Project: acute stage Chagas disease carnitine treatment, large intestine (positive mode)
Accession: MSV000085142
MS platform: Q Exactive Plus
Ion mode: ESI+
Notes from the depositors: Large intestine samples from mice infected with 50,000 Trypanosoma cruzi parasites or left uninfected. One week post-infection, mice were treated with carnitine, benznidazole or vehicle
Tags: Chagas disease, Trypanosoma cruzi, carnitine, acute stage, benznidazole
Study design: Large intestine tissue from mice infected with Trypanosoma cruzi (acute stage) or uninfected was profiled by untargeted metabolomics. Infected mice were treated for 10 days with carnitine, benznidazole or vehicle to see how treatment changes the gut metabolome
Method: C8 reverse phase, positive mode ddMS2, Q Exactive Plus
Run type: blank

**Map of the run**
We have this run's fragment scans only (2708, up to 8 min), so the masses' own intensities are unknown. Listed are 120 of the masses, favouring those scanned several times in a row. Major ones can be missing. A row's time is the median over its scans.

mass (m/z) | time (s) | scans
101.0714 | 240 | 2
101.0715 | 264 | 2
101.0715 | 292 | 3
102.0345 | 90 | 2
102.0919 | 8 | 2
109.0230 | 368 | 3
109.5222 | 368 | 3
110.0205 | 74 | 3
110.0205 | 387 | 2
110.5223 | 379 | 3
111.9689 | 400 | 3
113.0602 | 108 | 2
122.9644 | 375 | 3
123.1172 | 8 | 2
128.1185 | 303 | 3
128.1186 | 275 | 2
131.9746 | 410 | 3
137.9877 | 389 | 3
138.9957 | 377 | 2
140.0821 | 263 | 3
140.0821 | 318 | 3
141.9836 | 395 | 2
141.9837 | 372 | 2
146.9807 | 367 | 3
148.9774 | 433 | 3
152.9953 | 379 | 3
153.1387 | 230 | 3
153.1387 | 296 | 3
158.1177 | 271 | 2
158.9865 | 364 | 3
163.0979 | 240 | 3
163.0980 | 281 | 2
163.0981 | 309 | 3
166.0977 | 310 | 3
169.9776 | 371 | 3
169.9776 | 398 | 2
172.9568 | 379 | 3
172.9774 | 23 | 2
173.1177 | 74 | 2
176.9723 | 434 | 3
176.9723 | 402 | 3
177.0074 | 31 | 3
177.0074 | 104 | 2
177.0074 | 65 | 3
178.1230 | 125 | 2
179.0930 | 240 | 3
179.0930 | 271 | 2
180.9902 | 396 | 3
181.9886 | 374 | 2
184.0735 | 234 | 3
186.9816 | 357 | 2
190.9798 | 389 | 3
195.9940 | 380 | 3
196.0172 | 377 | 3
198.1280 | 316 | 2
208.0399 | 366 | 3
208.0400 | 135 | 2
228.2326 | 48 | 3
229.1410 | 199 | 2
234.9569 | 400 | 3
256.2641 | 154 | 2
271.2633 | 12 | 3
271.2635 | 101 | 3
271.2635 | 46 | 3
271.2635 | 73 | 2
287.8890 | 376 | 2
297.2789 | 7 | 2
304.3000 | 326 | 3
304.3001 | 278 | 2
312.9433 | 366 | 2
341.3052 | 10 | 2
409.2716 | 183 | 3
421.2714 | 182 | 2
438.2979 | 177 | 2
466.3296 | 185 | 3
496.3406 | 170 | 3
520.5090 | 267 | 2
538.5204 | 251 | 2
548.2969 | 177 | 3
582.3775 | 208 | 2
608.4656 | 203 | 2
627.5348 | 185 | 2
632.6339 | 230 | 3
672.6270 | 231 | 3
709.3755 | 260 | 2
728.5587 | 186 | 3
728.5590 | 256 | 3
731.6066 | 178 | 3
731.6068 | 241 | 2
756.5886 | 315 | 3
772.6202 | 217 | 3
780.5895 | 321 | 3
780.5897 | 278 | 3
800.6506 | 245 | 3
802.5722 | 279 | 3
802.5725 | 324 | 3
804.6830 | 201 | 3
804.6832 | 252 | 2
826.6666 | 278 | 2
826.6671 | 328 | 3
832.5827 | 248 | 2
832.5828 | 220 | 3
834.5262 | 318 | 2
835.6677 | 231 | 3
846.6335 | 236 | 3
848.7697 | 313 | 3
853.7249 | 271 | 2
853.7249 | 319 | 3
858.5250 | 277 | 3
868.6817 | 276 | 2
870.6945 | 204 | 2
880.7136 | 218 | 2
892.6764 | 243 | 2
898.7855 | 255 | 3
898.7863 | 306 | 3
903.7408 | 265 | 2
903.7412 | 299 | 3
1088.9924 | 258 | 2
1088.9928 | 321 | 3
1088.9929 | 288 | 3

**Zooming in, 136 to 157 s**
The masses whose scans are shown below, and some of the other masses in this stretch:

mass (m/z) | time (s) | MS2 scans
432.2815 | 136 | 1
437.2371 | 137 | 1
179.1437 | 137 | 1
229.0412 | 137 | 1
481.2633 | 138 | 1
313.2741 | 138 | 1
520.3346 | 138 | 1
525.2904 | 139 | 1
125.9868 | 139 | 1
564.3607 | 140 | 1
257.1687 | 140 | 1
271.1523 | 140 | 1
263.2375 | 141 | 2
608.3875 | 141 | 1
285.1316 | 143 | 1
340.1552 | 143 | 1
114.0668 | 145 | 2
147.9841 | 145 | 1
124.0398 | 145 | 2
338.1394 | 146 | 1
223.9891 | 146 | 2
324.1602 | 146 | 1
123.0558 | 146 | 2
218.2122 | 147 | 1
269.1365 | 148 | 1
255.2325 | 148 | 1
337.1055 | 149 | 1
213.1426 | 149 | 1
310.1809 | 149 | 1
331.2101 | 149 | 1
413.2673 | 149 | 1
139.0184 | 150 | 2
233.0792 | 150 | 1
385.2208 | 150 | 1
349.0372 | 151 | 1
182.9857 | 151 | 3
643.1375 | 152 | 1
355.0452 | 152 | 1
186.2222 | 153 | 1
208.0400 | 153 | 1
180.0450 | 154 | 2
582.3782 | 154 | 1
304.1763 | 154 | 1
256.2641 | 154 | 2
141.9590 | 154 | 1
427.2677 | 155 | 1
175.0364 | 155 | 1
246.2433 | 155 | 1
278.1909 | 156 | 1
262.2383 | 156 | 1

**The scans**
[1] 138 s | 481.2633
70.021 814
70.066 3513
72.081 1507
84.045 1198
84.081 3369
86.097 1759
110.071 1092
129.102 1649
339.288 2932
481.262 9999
Small ions: 129.102 C6H13N2O+, 110.071 C5H8N3+, 86.097 C5H12N+, 84.081 C5H10N+, 84.045 C4H6NO+, 72.081 C4H10N+, 70.066 C4H8N+. Commonly read as 110.071 (histidine immonium), 86.097 (leucine or isoleucine immonium), 84.081 (lysine or pipecolate immonium), though other structures fit. No confident formula. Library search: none.

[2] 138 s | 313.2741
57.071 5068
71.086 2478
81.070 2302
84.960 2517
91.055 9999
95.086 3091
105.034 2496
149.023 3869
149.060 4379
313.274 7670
Small ions: 95.086 C7H11+, 91.055 C7H7+, 81.070 C6H9+, 71.086 C5H11+. Commonly read as 91.055 (benzyl or tropylium), though other structures fit. No confident formula. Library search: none.

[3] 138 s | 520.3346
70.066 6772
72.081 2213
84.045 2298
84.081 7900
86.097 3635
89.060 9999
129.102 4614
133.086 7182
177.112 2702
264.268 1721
Tentative formulas, best first: C23H46N5O8+ 0.66. Under C23H46N5O8+: peaks explained: 177.112 C8H17O4+, 133.086 C6H13O3+, 129.102 C6H13N2O+, 89.060 C4H9O2+, 86.097 C5H12N+, 84.081 C5H10N+, 84.045 C4H6NO+, 72.081 C4H10N+, 70.066 C4H8N+. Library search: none.

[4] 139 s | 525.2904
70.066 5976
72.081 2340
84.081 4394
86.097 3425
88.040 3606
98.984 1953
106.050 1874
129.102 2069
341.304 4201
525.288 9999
Small ions: 129.102 C6H13N2O+, 106.050 C3H8NO3+, 88.040 C3H6NO2+, 86.097 C5H12N+, 84.081 C5H10N+, 72.081 C4H10N+, 70.066 C4H8N+. Commonly read as 84.081 (lysine or pipecolate immonium), 70.066 (proline immonium), though other structures fit. No confident formula. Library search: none.

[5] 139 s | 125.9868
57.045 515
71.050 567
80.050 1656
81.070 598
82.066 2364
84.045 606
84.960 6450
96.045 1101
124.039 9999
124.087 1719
No confident formula. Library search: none.

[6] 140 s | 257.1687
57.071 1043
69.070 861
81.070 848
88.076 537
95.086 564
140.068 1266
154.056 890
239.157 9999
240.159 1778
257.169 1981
Small ions: 95.086 C7H11+, 88.076 C4H10NO+, 81.070 C6H9+, 69.070 C5H9+. No confident formula. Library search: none.

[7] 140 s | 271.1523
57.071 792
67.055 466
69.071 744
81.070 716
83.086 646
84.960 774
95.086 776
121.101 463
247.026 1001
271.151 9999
Small ions: 95.086 C7H11+, 83.086 C6H11+, 81.070 C6H9+, 69.071 C5H9+, 67.055 C5H7+, 57.071 C4H9+. No confident formula. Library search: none.

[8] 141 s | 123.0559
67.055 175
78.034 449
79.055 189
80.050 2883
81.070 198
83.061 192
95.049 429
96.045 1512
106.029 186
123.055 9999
Tentative: Nicotinamide (C6H6N2O, [M+H]+), NC(=O)c1cccnc1, or a close isomer. The isomer Isonicotinamide (NC(=O)c1ccncc1) fits about as well. Compound class: Organoheterocyclic compounds > Pyridines and derivatives.
Peak formulas, by exact mass: m/z 123.055 C6H7N2O+ precursor; m/z 106.029 C6H4NO+ (NH3 lost); m/z 96.045 C5H6NO+ (HCN lost); m/z 80.050 C5H6N+ (HNCO lost); m/z 78.034 C5H4N+ (CH3NO lost)

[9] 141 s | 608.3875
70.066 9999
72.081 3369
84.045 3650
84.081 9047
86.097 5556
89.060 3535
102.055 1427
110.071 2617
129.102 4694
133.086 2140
Ion formula probably C26H58NO14+. Confidence 0.78.
Peak formulas, by exact mass: m/z 133.086 C6H13O3+; m/z 89.060 C4H9O2+

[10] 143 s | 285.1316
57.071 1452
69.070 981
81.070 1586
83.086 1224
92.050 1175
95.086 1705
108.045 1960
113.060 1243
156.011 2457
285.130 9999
Small ions: 113.060 C6H9O2+, 108.045 C6H6NO+, 95.086 C7H11+, 92.050 C6H6N+, 83.086 C6H11+, 81.070 C6H9+, 69.070 C5H9+, 57.071 C4H9+. No confident formula. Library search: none.

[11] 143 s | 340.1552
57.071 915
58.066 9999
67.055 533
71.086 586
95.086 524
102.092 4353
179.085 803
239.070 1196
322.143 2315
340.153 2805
Ion formula probably C20H22NO4+. This spectrum alone may not be enough to confirm it. Confidence 0.69.
Chance of each structure for C20H21NO4 [M+H]+: 5-(9H-fluoren-9-ylmethoxycarbonylamino)pentanoic acid, O=C(O)CCCCNC(=O)OCC1c2ccccc2-c2ccccc21 (31%); Fmoc-valine, CC(C)C(NC(=O)OCC1c2ccccc2-c2ccccc21)C(=O)O (4%); not listed (65%)
Peak formulas, by exact mass: m/z 340.153 C20H22NO4+ precursor; m/z 239.070 C15H11O3+; m/z 179.085 C14H11+; m/z 102.092 C5H12NO+; m/z 95.086 C7H11+; m/z 71.086 C5H11+; m/z 67.055 C5H7+; m/z 58.066 C3H8N+; m/z 57.071 C4H9+

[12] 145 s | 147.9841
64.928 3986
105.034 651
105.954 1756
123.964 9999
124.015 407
Likely inorganic or metal-containing ion. Confidence 0.80.

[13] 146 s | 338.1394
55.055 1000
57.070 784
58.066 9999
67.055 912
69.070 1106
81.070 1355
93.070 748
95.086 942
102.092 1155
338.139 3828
Tentative formulas, best first: C20H20NO4+ 0.82. Under C20H20NO4+: assigned product ions: 102.092 C5H12NO+, 95.086 C7H11+, 93.070 C7H9+, 81.070 C6H9+, 69.070 C5H9+, 67.055 C5H7+, 58.066 C3H8N+, 57.070 C4H9+, 55.055 C4H7+. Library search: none.

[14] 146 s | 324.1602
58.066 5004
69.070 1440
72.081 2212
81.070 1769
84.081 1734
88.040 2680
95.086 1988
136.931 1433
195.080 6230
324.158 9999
Small ions: 95.086 C7H11+, 88.040 C3H6NO2+, 84.081 C5H10N+, 81.070 C6H9+, 72.081 C4H10N+, 69.070 C5H9+, 58.066 C3H8N+. Commonly read as 84.081 (lysine or pipecolate immonium), though other structures fit. No confident formula. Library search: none.

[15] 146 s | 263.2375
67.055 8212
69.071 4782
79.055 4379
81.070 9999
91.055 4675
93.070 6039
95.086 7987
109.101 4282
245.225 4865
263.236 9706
Ion formula C18H31O+; adduct and structure open. Confidence 1.00. Likely class: Fatty Acyls.
Peak formulas, by exact mass: m/z 263.236 C18H31O+ precursor; m/z 109.101 C8H13+; m/z 95.086 C7H11+; m/z 93.070 C7H9+; m/z 91.055 C7H7+; m/z 81.070 C6H9+; m/z 79.055 C6H7+; m/z 69.071 C5H9+; m/z 67.055 C5H7+

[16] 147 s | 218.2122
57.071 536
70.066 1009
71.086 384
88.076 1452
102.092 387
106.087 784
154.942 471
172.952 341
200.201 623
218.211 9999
[M+H]+ of C12H27NO2; best candidate, uncertain: 2-[2-hydroxyethyl(octyl)amino]ethanol, CCCCCCCCN(CCO)CCO. Confidence 0.55. Likely class: Organonitrogen compounds.
Chance of each structure: 2-[2-hydroxyethyl(octyl)amino]ethanol, CCCCCCCCN(CCO)CCO as [M+H]+ (55%); Dodecanoic acid, CCCCCCCCCCCC(=O)O as [M+NH4]+ (7%); not listed (38%)
Peak formulas, by exact mass: m/z 218.211 C12H28NO2+ precursor; m/z 200.201 C12H26NO+ (H2O lost); m/z 106.087 C4H12NO2+; m/z 102.092 C5H12NO+; m/z 88.076 C4H10NO+; m/z 71.086 C5H11+; m/z 70.066 C4H8N+; m/z 57.071 C4H9+

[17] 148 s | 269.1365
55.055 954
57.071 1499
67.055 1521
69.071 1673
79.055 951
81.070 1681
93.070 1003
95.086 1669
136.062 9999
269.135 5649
Small ions: 136.062 C5H6N5+, 95.086 C7H11+, 93.070 C7H9+, 81.070 C6H9+, 79.055 C6H7+, 69.071 C5H9+, 67.055 C5H7+, 57.071 C4H9+. Commonly read as 136.062 (protonated adenine), though other structures fit. Tentative formulas, best first: C10H17N6O3+ 0.09. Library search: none.

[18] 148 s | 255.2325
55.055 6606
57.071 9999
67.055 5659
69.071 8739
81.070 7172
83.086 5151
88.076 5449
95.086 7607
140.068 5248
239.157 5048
Ion formula C16H31O2+; adduct and structure open. Confidence 1.00. Likely class: Fatty Acyls.
Peak formulas, by exact mass: m/z 95.086 C7H11+; m/z 83.086 C6H11+; m/z 81.070 C6H9+; m/z 69.071 C5H9+; m/z 67.055 C5H7+; m/z 57.071 C4H9+; m/z 55.055 C4H7+

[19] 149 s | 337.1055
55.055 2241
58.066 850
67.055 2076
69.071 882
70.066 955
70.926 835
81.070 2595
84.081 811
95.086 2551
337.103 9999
Small ions: 95.086 C7H11+, 84.081 C5H10N+, 81.070 C6H9+, 69.071 C5H9+, 67.055 C5H7+, 58.066 C3H8N+, 55.055 C4H7+. Commonly read as 84.081 (lysine or pipecolate immonium), though other structures fit. No confident formula. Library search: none.

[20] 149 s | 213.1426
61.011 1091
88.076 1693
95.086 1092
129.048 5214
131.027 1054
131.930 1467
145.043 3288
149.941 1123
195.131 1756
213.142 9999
Small ions: 95.086 C7H11+. No confident formula. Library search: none.

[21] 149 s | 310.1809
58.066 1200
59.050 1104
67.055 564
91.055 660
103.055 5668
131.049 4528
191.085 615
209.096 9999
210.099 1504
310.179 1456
Ion formula probably C20H24NO2+. A better scan would help confirm this. Confidence 0.74.
Peak formulas, by exact mass: m/z 310.179 C20H24NO2+ precursor; m/z 209.096 C15H13O+; m/z 191.085 C15H11+; m/z 131.049 C9H7O+; m/z 103.055 C8H7+; m/z 91.055 C7H7+; m/z 67.055 C5H7+; m/z 59.050 C3H7O+; m/z 58.066 C3H8N+

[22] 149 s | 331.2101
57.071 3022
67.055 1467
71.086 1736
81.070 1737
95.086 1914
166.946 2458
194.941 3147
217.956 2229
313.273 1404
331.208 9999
Small ions: 95.086 C7H11+, 81.070 C6H9+, 71.086 C5H11+, 67.055 C5H7+. No confident formula. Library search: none.

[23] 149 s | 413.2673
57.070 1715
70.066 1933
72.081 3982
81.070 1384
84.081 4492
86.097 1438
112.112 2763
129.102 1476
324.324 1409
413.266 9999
Small ions: 129.102 C6H13N2O+, 112.112 C7H14N+, 86.097 C5H12N+, 84.081 C5H10N+, 81.070 C6H9+, 72.081 C4H10N+, 70.066 C4H8N+, 57.070 C4H9+. Commonly read as 86.097 (leucine or isoleucine immonium), 84.081 (lysine or pipecolate immonium), 70.066 (proline immonium), though other structures fit. No confident formula. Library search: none.

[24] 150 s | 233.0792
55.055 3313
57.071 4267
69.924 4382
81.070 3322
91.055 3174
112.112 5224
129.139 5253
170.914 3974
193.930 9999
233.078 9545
Ion formula probably C11H14NaO4+. This spectrum alone may not be enough to confirm it. Confidence 0.75.
Peak formulas, by exact mass: m/z 233.078 C11H14NaO4+ precursor; m/z 91.055 C7H7+; m/z 81.070 C6H9+; m/z 57.071 C4H9+; m/z 55.055 C4H7+

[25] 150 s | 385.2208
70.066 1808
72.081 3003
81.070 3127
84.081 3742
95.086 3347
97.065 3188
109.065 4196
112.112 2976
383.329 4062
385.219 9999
Small ions: 112.112 C7H14N+, 109.065 C7H9O+, 97.065 C6H9O+, 95.086 C7H11+, 84.081 C5H10N+, 81.070 C6H9+, 72.081 C4H10N+, 70.066 C4H8N+. Commonly read as 84.081 (lysine or pipecolate immonium), 70.066 (proline immonium), though other structures fit. No confident formula. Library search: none.

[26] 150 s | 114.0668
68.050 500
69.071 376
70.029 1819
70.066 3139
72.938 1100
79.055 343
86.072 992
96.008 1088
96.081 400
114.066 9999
Likely formula C4H7N3O ([M+H]+, ion C4H8N3O+).

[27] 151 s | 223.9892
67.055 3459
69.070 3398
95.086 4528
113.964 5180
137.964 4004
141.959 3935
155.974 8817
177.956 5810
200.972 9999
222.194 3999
Likely inorganic or metal-containing ion. A better scan would help confirm this. Confidence 0.76.

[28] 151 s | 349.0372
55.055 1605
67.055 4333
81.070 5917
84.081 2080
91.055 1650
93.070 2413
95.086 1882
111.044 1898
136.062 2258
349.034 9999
Small ions: 136.062 C5H6N5+, 111.044 C6H7O2+, 95.086 C7H11+, 93.070 C7H9+, 91.055 C7H7+, 84.081 C5H10N+, 81.070 C6H9+, 67.055 C5H7+, 55.055 C4H7+. Commonly read as 136.062 (protonated adenine), 91.055 (benzyl or tropylium), 84.081 (lysine or pipecolate immonium), though other structures fit. Tentative formulas, best first: C10H14N4O6PS+ 0.09. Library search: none.

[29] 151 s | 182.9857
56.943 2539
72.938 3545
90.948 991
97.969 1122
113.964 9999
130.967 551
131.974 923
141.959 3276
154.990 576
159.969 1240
Likely inorganic or metal-containing ion. Confidence 0.80.

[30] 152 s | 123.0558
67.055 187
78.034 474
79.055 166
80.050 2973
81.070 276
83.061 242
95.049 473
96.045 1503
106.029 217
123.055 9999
Formula C6H6N2O, ion [M+H]+. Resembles Nicotinamide (NC(=O)c1cccnc1) but not peak for peak; possibly an isomer. Alternative with the same formula: Isonicotinamide (NC(=O)c1ccncc1). Belongs to Pyridines and derivatives.
Peak formulas, by exact mass: m/z 123.055 C6H7N2O+ precursor; m/z 106.029 C6H4NO+ (NH3 lost); m/z 96.045 C5H6NO+ (HCN lost); m/z 80.050 C5H6N+ (HNCO lost); m/z 78.034 C5H4N+ (CH3NO lost)

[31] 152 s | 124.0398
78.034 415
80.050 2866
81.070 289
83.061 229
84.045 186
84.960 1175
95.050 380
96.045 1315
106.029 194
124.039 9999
Likely nicotinic acid, O=C(O)c1cccnc1 or a close isomer (C6H5NO2, [M+H]+). Confidence 0.70. Likely class: Pyridines and derivatives.
Chance of each structure for C6H5NO2 [M+H]+: nicotinic acid, O=C(O)c1cccnc1 (45%); not listed (55%)
Peak formulas, by exact mass: m/z 124.039 C6H6NO2+ precursor; m/z 106.029 C6H4NO+ (H2O lost); m/z 96.045 C5H6NO+ (CO lost); m/z 80.050 C5H6N+ (CO2 lost); m/z 78.034 C5H4N+ (CH2O2 lost)

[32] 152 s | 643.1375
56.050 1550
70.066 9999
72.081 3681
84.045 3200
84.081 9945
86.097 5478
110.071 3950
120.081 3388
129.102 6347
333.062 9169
Small ions: 129.102 C6H13N2O+, 120.081 C8H10N+, 110.071 C5H8N3+, 86.097 C5H12N+, 84.081 C5H10N+, 84.045 C4H6NO+, 72.081 C4H10N+, 70.066 C4H8N+. Commonly read as 120.081 (phenylalanine immonium), 110.071 (histidine immonium), 86.097 (leucine or isoleucine immonium), though other structures fit. No confident formula. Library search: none.

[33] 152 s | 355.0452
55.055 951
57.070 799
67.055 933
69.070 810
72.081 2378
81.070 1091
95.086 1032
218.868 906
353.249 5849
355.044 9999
Small ions: 95.086 C7H11+, 81.070 C6H9+, 72.081 C4H10N+, 69.070 C5H9+, 67.055 C5H7+, 57.070 C4H9+, 55.055 C4H7+. No confident formula. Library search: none.

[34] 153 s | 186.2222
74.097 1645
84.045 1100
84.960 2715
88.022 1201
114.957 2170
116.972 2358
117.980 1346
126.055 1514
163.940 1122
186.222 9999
Ion formula probably C12H28N+. A better scan would help confirm this. Some main peaks are unassigned, so the spectrum may be mixed.

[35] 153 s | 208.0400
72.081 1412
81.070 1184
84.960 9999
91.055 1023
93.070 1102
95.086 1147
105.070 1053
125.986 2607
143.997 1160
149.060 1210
Small ions: 72.081 C4H10N+. No confident formula. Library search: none.

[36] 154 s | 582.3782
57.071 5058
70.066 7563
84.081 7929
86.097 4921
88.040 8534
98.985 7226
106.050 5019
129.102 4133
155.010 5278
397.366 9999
Small ions: 129.102 C6H13N2O+, 106.050 C3H8NO3+, 88.040 C3H6NO2+, 86.097 C5H12N+, 84.081 C5H10N+, 70.066 C4H8N+. Commonly read as 84.081 (lysine or pipecolate immonium), 70.066 (proline immonium), though other structures fit. No confident formula. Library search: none.

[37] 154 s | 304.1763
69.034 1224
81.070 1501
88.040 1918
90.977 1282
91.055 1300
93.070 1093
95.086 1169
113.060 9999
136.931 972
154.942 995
Small ions: 113.060 C6H9O2+, 95.086 C7H11+, 93.070 C7H9+, 91.055 C7H7+, 88.040 C3H6NO2+, 81.070 C6H9+, 69.034 C4H5O+. Tentative formulas, best first: C14H26NO6+ 0.37. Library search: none.

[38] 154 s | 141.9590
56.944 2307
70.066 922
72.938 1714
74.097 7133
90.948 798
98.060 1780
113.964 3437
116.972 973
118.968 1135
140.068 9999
Likely inorganic or metal-containing ion. Confidence 0.80.

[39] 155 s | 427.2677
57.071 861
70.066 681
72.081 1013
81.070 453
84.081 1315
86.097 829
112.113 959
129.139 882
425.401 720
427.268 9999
Small ions: 129.139 C7H17N2+, 112.113 C7H14N+, 86.097 C5H12N+, 84.081 C5H10N+, 81.070 C6H9+, 72.081 C4H10N+, 70.066 C4H8N+, 57.071 C4H9+. Commonly read as 86.097 (leucine or isoleucine immonium), 84.081 (lysine or pipecolate immonium), 70.066 (proline immonium), though other structures fit. No confident formula. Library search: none.

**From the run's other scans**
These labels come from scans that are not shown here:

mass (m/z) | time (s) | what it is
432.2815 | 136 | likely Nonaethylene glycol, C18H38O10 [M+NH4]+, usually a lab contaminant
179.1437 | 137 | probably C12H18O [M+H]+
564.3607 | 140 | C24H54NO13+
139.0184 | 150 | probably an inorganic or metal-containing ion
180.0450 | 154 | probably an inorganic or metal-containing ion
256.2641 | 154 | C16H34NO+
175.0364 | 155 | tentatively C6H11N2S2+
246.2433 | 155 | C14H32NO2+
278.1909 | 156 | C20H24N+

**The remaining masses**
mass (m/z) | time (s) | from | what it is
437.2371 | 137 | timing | probably [M+Na]+ of the molecule that gives 432.2815 (likely Nonaethylene glycol), usually a lab contaminant
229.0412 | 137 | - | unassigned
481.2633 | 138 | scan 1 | unassigned
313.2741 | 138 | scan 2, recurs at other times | unassigned (perhaps background, or a peak's tail)
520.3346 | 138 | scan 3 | unassigned
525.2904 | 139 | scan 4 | unassigned
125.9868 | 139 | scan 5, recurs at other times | unassigned (perhaps background, or a peak's tail)
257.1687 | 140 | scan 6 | unassigned
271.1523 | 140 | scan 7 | unassigned
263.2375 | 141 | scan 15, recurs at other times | C18H31O+ (perhaps background, or a peak's tail)
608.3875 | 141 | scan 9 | tentatively C26H58NO14+
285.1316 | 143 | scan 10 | unassigned
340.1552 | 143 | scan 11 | tentatively C20H22NO4+
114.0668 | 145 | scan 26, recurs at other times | probably C4H7N3O [M+H]+ (perhaps background, or a peak's tail)
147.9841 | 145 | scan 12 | probably an inorganic or metal-containing ion
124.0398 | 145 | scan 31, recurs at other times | likely nicotinic acid or an isomer, C6H5NO2 [M+H]+ (perhaps background, or a peak's tail)
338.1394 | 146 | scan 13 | unassigned
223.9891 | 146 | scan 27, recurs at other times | probably an inorganic or metal-containing ion (perhaps background, or a peak's tail)
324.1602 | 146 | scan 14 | unassigned
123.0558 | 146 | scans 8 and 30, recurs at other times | tentatively Nicotinamide or an isomer, C6H6N2O [M+H]+ (perhaps background, or a peak's tail)
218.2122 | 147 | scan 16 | tentatively 2-[2-hydroxyethyl(octyl)amino]ethanol, C12H27NO2 [M+H]+, usually a lab contaminant
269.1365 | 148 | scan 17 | unassigned
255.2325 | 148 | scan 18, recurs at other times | C16H31O2+ (perhaps background, or a peak's tail)
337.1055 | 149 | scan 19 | unassigned
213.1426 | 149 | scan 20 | unassigned
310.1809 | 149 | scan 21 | tentatively C20H24NO2+
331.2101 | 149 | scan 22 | unassigned
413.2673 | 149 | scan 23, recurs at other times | unassigned (perhaps background, or a peak's tail)
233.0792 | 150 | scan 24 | tentatively C11H14NaO4+
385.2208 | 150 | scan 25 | unassigned
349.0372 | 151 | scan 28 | unassigned
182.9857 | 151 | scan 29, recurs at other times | probably an inorganic or metal-containing ion (perhaps background, or a peak's tail)
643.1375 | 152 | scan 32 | unassigned
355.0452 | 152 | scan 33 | unassigned
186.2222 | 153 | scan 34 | tentatively C12H28N+ (the spectrum may be mixed)
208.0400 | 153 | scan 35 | unassigned
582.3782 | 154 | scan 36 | unassigned
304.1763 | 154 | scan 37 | unassigned
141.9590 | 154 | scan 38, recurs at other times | probably an inorganic or metal-containing ion (perhaps background, or a peak's tail)
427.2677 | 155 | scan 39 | unassigned
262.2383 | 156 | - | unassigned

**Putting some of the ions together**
- At 136 s, 2 masses probably come from one molecule, likely Nonaethylene glycol (C18H38O10), usually a lab contaminant: 432.2815 [M+NH4]+ and 437.2371 [M+Na]+.